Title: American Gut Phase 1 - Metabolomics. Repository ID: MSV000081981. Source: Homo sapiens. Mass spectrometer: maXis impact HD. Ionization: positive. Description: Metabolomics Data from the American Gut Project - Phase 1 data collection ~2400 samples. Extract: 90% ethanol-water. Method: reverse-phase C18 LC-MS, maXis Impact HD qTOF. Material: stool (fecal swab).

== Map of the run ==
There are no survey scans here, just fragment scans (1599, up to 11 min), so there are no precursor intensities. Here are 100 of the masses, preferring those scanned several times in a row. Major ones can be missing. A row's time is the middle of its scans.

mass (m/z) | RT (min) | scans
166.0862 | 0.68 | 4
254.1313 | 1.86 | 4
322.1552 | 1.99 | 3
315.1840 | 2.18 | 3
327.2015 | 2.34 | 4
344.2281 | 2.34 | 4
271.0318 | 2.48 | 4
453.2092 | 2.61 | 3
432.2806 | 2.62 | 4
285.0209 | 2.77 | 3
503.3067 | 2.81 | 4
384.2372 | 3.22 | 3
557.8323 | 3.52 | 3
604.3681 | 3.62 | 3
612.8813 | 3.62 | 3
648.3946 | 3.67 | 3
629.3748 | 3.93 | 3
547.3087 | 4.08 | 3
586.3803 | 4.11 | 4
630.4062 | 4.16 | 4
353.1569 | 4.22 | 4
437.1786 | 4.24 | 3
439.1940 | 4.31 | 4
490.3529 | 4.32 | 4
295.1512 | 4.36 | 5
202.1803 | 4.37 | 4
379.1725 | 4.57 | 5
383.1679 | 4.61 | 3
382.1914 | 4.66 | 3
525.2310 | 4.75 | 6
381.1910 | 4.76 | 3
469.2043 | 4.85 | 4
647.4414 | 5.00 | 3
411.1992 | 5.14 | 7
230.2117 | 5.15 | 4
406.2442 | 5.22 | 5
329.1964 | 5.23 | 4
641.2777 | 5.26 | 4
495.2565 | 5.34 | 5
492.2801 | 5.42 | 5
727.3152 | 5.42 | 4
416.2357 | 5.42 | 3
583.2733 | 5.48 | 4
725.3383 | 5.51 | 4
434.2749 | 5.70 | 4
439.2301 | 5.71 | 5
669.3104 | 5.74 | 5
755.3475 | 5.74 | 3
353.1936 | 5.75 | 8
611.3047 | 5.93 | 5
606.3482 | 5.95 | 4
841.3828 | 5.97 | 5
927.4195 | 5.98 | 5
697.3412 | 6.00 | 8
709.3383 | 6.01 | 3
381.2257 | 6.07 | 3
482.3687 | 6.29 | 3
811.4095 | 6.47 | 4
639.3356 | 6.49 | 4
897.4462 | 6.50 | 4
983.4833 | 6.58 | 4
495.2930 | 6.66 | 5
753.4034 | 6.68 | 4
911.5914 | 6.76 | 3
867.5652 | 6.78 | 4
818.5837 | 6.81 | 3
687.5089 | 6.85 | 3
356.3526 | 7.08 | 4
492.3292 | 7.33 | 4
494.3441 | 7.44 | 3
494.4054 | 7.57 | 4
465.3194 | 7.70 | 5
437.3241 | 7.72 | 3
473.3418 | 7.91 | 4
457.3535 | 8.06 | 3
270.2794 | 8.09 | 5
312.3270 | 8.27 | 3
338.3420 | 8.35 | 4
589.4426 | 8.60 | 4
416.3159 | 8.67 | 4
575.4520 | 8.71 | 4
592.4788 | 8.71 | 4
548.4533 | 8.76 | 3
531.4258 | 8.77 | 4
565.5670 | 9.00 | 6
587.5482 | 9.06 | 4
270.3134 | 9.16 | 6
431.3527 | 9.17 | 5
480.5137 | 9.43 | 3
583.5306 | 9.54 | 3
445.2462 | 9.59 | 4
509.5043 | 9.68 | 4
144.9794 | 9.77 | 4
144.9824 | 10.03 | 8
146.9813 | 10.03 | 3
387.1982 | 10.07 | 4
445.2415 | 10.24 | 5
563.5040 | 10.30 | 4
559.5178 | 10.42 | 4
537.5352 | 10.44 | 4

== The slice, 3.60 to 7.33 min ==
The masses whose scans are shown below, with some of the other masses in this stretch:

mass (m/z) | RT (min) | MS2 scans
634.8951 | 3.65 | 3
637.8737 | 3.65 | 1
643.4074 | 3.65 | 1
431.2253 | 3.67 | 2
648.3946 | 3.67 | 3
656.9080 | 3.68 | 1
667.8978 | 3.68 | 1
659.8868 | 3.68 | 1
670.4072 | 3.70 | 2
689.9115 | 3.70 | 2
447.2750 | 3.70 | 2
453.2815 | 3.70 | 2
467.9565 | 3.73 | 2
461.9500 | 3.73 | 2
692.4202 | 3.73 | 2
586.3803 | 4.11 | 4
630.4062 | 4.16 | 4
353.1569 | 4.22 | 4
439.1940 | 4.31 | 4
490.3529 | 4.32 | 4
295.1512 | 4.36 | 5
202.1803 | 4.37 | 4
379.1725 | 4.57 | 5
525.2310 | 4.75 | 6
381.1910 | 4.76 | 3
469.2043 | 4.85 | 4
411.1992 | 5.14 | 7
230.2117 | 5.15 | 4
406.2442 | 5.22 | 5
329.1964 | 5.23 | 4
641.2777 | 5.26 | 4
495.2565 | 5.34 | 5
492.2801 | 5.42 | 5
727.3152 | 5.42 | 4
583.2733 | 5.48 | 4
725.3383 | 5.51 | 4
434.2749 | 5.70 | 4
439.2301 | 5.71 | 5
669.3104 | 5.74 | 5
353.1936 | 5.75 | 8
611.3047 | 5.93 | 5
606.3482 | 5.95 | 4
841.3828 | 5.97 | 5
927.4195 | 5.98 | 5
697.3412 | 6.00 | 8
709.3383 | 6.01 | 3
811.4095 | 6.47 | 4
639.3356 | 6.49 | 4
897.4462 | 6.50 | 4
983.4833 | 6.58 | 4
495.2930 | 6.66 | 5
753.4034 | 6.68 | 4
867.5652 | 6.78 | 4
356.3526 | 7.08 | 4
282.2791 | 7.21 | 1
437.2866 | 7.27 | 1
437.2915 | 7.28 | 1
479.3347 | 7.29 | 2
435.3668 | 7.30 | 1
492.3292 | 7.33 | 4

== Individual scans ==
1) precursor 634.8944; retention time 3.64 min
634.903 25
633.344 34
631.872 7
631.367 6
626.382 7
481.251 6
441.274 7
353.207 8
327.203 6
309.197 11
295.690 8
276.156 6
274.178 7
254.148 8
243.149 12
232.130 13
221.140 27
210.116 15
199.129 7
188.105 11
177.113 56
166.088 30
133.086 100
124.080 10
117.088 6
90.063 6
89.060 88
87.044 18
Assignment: Low-mass fragments fit 89.060 C4H9O2+, 87.044 C4H7O2+. Possible markers: 89.060 (polyethylene glycol unit).

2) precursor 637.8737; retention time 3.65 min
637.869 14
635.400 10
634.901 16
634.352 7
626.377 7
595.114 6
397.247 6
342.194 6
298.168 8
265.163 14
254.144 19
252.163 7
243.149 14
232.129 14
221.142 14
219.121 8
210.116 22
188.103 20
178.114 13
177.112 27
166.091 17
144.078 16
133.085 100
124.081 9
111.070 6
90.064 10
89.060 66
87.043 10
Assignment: Low-mass fragments fit 89.060 C4H9O2+, 87.043 C4H7O2+. Possible markers: 89.060 (polyethylene glycol unit).

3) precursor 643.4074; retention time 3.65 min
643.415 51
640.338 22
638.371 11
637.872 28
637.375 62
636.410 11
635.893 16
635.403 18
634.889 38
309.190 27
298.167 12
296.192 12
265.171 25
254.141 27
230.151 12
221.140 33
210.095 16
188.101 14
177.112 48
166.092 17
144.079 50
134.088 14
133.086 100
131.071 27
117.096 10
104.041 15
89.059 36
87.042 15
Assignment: Low-mass fragments fit 89.059 C4H9O2+. Possible markers: 89.059 (polyethylene glycol unit).

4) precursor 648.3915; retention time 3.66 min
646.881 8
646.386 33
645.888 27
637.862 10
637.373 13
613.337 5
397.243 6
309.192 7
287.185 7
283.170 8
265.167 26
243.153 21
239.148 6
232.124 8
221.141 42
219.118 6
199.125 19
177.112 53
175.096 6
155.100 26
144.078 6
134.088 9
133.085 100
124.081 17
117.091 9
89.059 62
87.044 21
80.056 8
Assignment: Best ion formula, uncertain: C32H58NO12+. This scan alone may not settle the call. (p = 0.79).
Fragment ions: 87.044 C4H7O2+; 89.059 C4H9O2+; 117.091 C6H13O2+; 175.096 C8H15O4+; 221.141 C13H19NO2+•; 239.148 C10H23O6+; 265.167 C15H23NO3+•; 283.170 C19H23O2+; 287.185 C15H27O5+; 309.192 C14H29O7+; 397.243 C18H37O9+

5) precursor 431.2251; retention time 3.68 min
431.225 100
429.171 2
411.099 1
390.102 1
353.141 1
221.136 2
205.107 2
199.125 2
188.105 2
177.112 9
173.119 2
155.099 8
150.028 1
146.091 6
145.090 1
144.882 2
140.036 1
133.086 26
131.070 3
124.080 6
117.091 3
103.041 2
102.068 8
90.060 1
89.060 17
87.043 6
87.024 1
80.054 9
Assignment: Ion C19H36NaO9+, likely [M+Na]+ of C19H36O9; structure open. This ion alone may not settle the call. (p = 0.85).
Fragment ions: 87.043 C4H7O2+; 89.060 C4H9O2+; 117.091 C6H13O2+; 131.070 C6H11O3+; 205.107 C9H17O5+; 431.225 C19H36NaO9+ (precursor)

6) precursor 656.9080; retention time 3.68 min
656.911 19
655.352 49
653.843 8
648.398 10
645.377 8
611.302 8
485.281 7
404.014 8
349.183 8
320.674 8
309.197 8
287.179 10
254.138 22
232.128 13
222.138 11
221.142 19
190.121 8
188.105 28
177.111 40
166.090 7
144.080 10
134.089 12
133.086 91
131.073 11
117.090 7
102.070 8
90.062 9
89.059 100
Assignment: Low-mass fragments fit 144.080 C10H10N+, 89.059 C4H9O2+. Possible markers: 89.059 (polyethylene glycol unit).

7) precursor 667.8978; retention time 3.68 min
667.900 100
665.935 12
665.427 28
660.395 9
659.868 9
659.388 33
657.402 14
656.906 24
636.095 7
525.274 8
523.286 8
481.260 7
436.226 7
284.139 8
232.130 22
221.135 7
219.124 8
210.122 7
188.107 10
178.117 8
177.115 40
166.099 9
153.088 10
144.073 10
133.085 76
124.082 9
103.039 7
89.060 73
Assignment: Low-mass fragments fit 103.039 C4H7O3+, 89.060 C4H9O2+. Possible markers: 89.060 (polyethylene glycol unit).

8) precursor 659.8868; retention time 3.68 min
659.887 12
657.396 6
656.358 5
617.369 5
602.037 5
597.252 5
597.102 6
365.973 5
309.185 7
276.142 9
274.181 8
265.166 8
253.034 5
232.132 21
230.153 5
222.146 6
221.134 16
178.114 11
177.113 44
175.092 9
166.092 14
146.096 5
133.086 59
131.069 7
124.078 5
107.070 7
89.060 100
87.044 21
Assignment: Low-mass fragments fit 146.096 C10H12N+, 107.070 C4H11O3+, 89.060 C4H9O2+, 87.044 C4H7O2+. Possible markers: 89.060 (polyethylene glycol unit).

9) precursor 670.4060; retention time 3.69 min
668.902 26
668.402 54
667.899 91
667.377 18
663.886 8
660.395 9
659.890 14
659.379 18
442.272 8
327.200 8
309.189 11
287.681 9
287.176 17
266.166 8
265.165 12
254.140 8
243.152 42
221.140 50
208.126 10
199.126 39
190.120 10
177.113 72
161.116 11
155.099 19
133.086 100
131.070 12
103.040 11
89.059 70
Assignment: Low-mass fragments fit 103.040 C4H7O3+, 89.059 C4H9O2+. Possible markers: 89.059 (polyethylene glycol unit).

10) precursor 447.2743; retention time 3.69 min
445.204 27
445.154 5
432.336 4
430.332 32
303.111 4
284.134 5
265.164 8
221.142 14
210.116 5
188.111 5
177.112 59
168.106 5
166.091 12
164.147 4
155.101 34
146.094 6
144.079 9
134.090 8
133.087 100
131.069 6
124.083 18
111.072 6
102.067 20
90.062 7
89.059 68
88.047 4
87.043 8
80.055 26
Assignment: Best ion formula, uncertain: C26H39O6+. This scan alone may not settle the call. (p = 0.74).
Fragment ions: 131.069 C6H11O3+; 265.164 C12H25O6+

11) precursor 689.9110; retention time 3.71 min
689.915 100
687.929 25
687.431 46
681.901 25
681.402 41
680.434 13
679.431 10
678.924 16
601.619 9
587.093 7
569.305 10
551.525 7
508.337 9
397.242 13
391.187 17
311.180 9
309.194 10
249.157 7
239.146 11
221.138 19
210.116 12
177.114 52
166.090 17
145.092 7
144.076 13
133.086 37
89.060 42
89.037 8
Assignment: Low-mass fragments fit 144.076 C5H10N3O2+, 89.060 C4H9O2+. Possible markers: 89.060 (polyethylene glycol unit).

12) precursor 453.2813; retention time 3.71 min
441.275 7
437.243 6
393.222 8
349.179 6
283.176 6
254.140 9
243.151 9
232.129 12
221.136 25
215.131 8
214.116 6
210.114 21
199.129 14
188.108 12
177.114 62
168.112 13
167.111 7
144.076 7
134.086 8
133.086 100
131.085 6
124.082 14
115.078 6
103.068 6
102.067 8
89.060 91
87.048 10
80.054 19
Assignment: Low-mass fragments fit 144.076 C5H10N3O2+, 131.085 C10H11+, 89.060 C4H9O2+. Possible markers: 89.060 (polyethylene glycol unit).

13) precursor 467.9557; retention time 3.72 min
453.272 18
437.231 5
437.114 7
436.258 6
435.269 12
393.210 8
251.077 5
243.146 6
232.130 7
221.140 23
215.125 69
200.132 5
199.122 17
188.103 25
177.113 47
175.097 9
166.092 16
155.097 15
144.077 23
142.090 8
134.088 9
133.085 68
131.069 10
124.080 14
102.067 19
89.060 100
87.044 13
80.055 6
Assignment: Low-mass fragments fit 89.060 C4H9O2+, 87.044 C4H7O2+. Possible markers: 89.060 (polyethylene glycol unit).

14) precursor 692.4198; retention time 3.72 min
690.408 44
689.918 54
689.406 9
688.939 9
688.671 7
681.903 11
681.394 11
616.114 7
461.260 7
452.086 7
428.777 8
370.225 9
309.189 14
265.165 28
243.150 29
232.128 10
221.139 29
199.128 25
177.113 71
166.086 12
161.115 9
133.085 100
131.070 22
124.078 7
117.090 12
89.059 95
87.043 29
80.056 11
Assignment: Best ion formula, uncertain: C34H62NO13+. This scan alone may not settle the call. (p = 0.88).
Fragment ions: 87.043 C4H7O2+; 89.059 C4H9O2+; 131.070 C6H11O3+; 166.086 C9H12NO2+; 221.139 C10H21O5+; 265.165 C12H25O6+; 309.189 C14H29O7+; 461.260 C19H41O12+

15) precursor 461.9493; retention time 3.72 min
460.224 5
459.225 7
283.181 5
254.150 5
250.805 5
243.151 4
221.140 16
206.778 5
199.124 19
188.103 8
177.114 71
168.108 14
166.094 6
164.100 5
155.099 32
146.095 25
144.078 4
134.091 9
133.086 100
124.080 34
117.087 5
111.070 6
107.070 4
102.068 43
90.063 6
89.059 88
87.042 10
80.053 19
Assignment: Low-mass fragments fit 89.059 C4H9O2+. Possible markers: 89.059 (polyethylene glycol unit).

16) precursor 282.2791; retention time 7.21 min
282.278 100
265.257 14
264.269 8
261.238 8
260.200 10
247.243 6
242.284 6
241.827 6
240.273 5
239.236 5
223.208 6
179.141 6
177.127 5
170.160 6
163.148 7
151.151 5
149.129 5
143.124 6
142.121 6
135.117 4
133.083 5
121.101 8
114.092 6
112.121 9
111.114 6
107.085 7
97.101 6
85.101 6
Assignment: Ion C18H36NO+, likely [M+H]+ of C18H35NO; structure open.

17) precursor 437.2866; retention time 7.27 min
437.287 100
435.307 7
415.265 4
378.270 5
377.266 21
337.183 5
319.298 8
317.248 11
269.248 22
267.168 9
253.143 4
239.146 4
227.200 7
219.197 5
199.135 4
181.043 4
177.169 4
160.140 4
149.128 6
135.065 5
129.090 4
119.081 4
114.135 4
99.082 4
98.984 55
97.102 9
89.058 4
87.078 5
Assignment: Best ion formula, uncertain: C25H41O6+. This scan alone may not settle the call. (p = 0.67).
Fragment ions: 97.102 C7H13+; 129.090 C7H13O2+; 135.065 C5H11O4+; 227.200 C14H27O2+; 253.143 C14H21O4+; 269.248 C17H33O2+; 317.248 C21H33O2+; 319.298 C22H39O+; 377.266 C23H37O4+ (C2H4O2 lost); 437.287 C25H41O6+ (precursor)

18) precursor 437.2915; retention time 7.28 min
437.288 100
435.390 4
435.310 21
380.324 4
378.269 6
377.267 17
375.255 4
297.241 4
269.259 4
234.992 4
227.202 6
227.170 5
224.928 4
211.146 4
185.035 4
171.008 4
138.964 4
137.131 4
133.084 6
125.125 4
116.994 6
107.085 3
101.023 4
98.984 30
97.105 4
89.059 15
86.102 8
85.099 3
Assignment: Best ion formula, uncertain: C25H41O6+. This scan alone may not settle the call.

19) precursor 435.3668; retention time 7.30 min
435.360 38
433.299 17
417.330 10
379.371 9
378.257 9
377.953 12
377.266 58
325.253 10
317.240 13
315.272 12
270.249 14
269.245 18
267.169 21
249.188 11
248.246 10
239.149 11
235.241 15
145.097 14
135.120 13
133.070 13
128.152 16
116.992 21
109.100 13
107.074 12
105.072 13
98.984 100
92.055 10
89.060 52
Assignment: The ion is C24H51O6+. This scan alone may not settle the call. Much of the strong signal is not assigned to this ion.

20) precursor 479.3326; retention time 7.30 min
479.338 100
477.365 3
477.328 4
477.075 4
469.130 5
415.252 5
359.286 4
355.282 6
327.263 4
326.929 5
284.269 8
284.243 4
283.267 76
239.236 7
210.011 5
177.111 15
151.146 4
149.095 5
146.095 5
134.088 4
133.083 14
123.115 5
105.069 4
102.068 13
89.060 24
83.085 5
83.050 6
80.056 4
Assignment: Low-mass fragments fit 89.060 C4H9O2+, 83.085 C6H11+, 83.050 C5H7O+. Possible markers: 89.060 (polyethylene glycol unit).

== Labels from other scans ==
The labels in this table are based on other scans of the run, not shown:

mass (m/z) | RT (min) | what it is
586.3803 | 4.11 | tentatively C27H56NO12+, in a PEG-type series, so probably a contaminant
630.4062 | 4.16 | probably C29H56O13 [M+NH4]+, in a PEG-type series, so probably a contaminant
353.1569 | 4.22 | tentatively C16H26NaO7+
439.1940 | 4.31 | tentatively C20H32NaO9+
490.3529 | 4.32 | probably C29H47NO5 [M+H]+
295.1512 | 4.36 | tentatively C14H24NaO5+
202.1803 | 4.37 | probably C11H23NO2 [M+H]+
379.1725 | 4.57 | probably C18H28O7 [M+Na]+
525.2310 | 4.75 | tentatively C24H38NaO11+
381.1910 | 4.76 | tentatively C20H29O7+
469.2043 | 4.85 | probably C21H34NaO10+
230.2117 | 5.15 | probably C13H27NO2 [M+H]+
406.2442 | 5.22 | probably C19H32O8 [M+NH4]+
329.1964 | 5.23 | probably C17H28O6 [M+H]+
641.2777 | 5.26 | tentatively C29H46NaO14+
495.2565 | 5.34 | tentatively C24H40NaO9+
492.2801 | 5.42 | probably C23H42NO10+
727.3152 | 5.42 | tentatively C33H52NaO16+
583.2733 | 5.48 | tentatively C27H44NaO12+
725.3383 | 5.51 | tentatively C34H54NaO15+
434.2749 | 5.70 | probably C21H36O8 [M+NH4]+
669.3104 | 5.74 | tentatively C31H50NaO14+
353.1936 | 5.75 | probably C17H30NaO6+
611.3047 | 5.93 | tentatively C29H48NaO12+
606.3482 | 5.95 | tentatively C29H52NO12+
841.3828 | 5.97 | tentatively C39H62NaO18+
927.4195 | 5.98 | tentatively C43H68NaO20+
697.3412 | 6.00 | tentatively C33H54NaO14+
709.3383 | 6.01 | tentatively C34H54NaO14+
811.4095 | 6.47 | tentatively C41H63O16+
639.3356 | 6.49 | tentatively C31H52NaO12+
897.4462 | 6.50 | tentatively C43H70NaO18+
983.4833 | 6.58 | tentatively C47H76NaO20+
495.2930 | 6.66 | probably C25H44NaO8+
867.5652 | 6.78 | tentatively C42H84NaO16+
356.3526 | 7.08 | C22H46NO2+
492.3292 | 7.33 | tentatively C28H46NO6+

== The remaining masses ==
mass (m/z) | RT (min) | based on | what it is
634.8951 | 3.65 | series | likely a PEG-type polymer or detergent, one of a series with steps of C2H4O
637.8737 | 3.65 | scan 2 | no label
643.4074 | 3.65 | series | likely a PEG-type polymer or detergent, one of a series with steps of C2H4O
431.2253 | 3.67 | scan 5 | probably C19H36O9 [M+Na]+
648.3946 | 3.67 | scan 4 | tentatively C32H58NO12+, in a PEG-type series, so probably a contaminant
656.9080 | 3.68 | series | likely a PEG-type polymer or detergent, one of a series with steps of C2H4O
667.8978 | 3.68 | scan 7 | no label
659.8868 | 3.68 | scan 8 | no label
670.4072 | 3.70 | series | likely a PEG-type polymer or detergent, one of a series with steps of C2H4O
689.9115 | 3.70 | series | likely a PEG-type polymer or detergent, one of a series with steps of C2H4O
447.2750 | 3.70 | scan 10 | tentatively C26H39O6+, in a PEG-type series, so probably a contaminant
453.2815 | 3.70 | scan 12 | no label
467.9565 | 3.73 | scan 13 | no label
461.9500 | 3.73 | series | likely a PEG-type polymer or detergent, one of a series with steps of C2H4O
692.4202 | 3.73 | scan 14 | tentatively C34H62NO13+, in a PEG-type series, so probably a contaminant
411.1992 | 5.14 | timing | probably [M+Na]+ of the molecule that gives 406.2442 (C19H32O8)
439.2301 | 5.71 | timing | probably [M+Na]+ of the molecule that gives 434.2749 (C21H36O8)
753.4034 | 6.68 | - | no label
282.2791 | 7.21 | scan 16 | probably C18H35NO [M+H]+
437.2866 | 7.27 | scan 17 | tentatively C25H41O6+
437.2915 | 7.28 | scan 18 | tentatively C25H41O6+
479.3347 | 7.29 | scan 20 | no label
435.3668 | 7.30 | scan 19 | probably C24H51O6+ (the spectrum may be mixed)

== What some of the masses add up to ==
- At 5.22 min, 2 masses probably come from one molecule, C19H32O8: 406.2442 [M+NH4]+ and 411.1992 [M+Na]+.
- At 5.70 min, 2 masses probably come from one molecule, C21H36O8: 434.2749 [M+NH4]+ and 439.2301 [M+Na]+.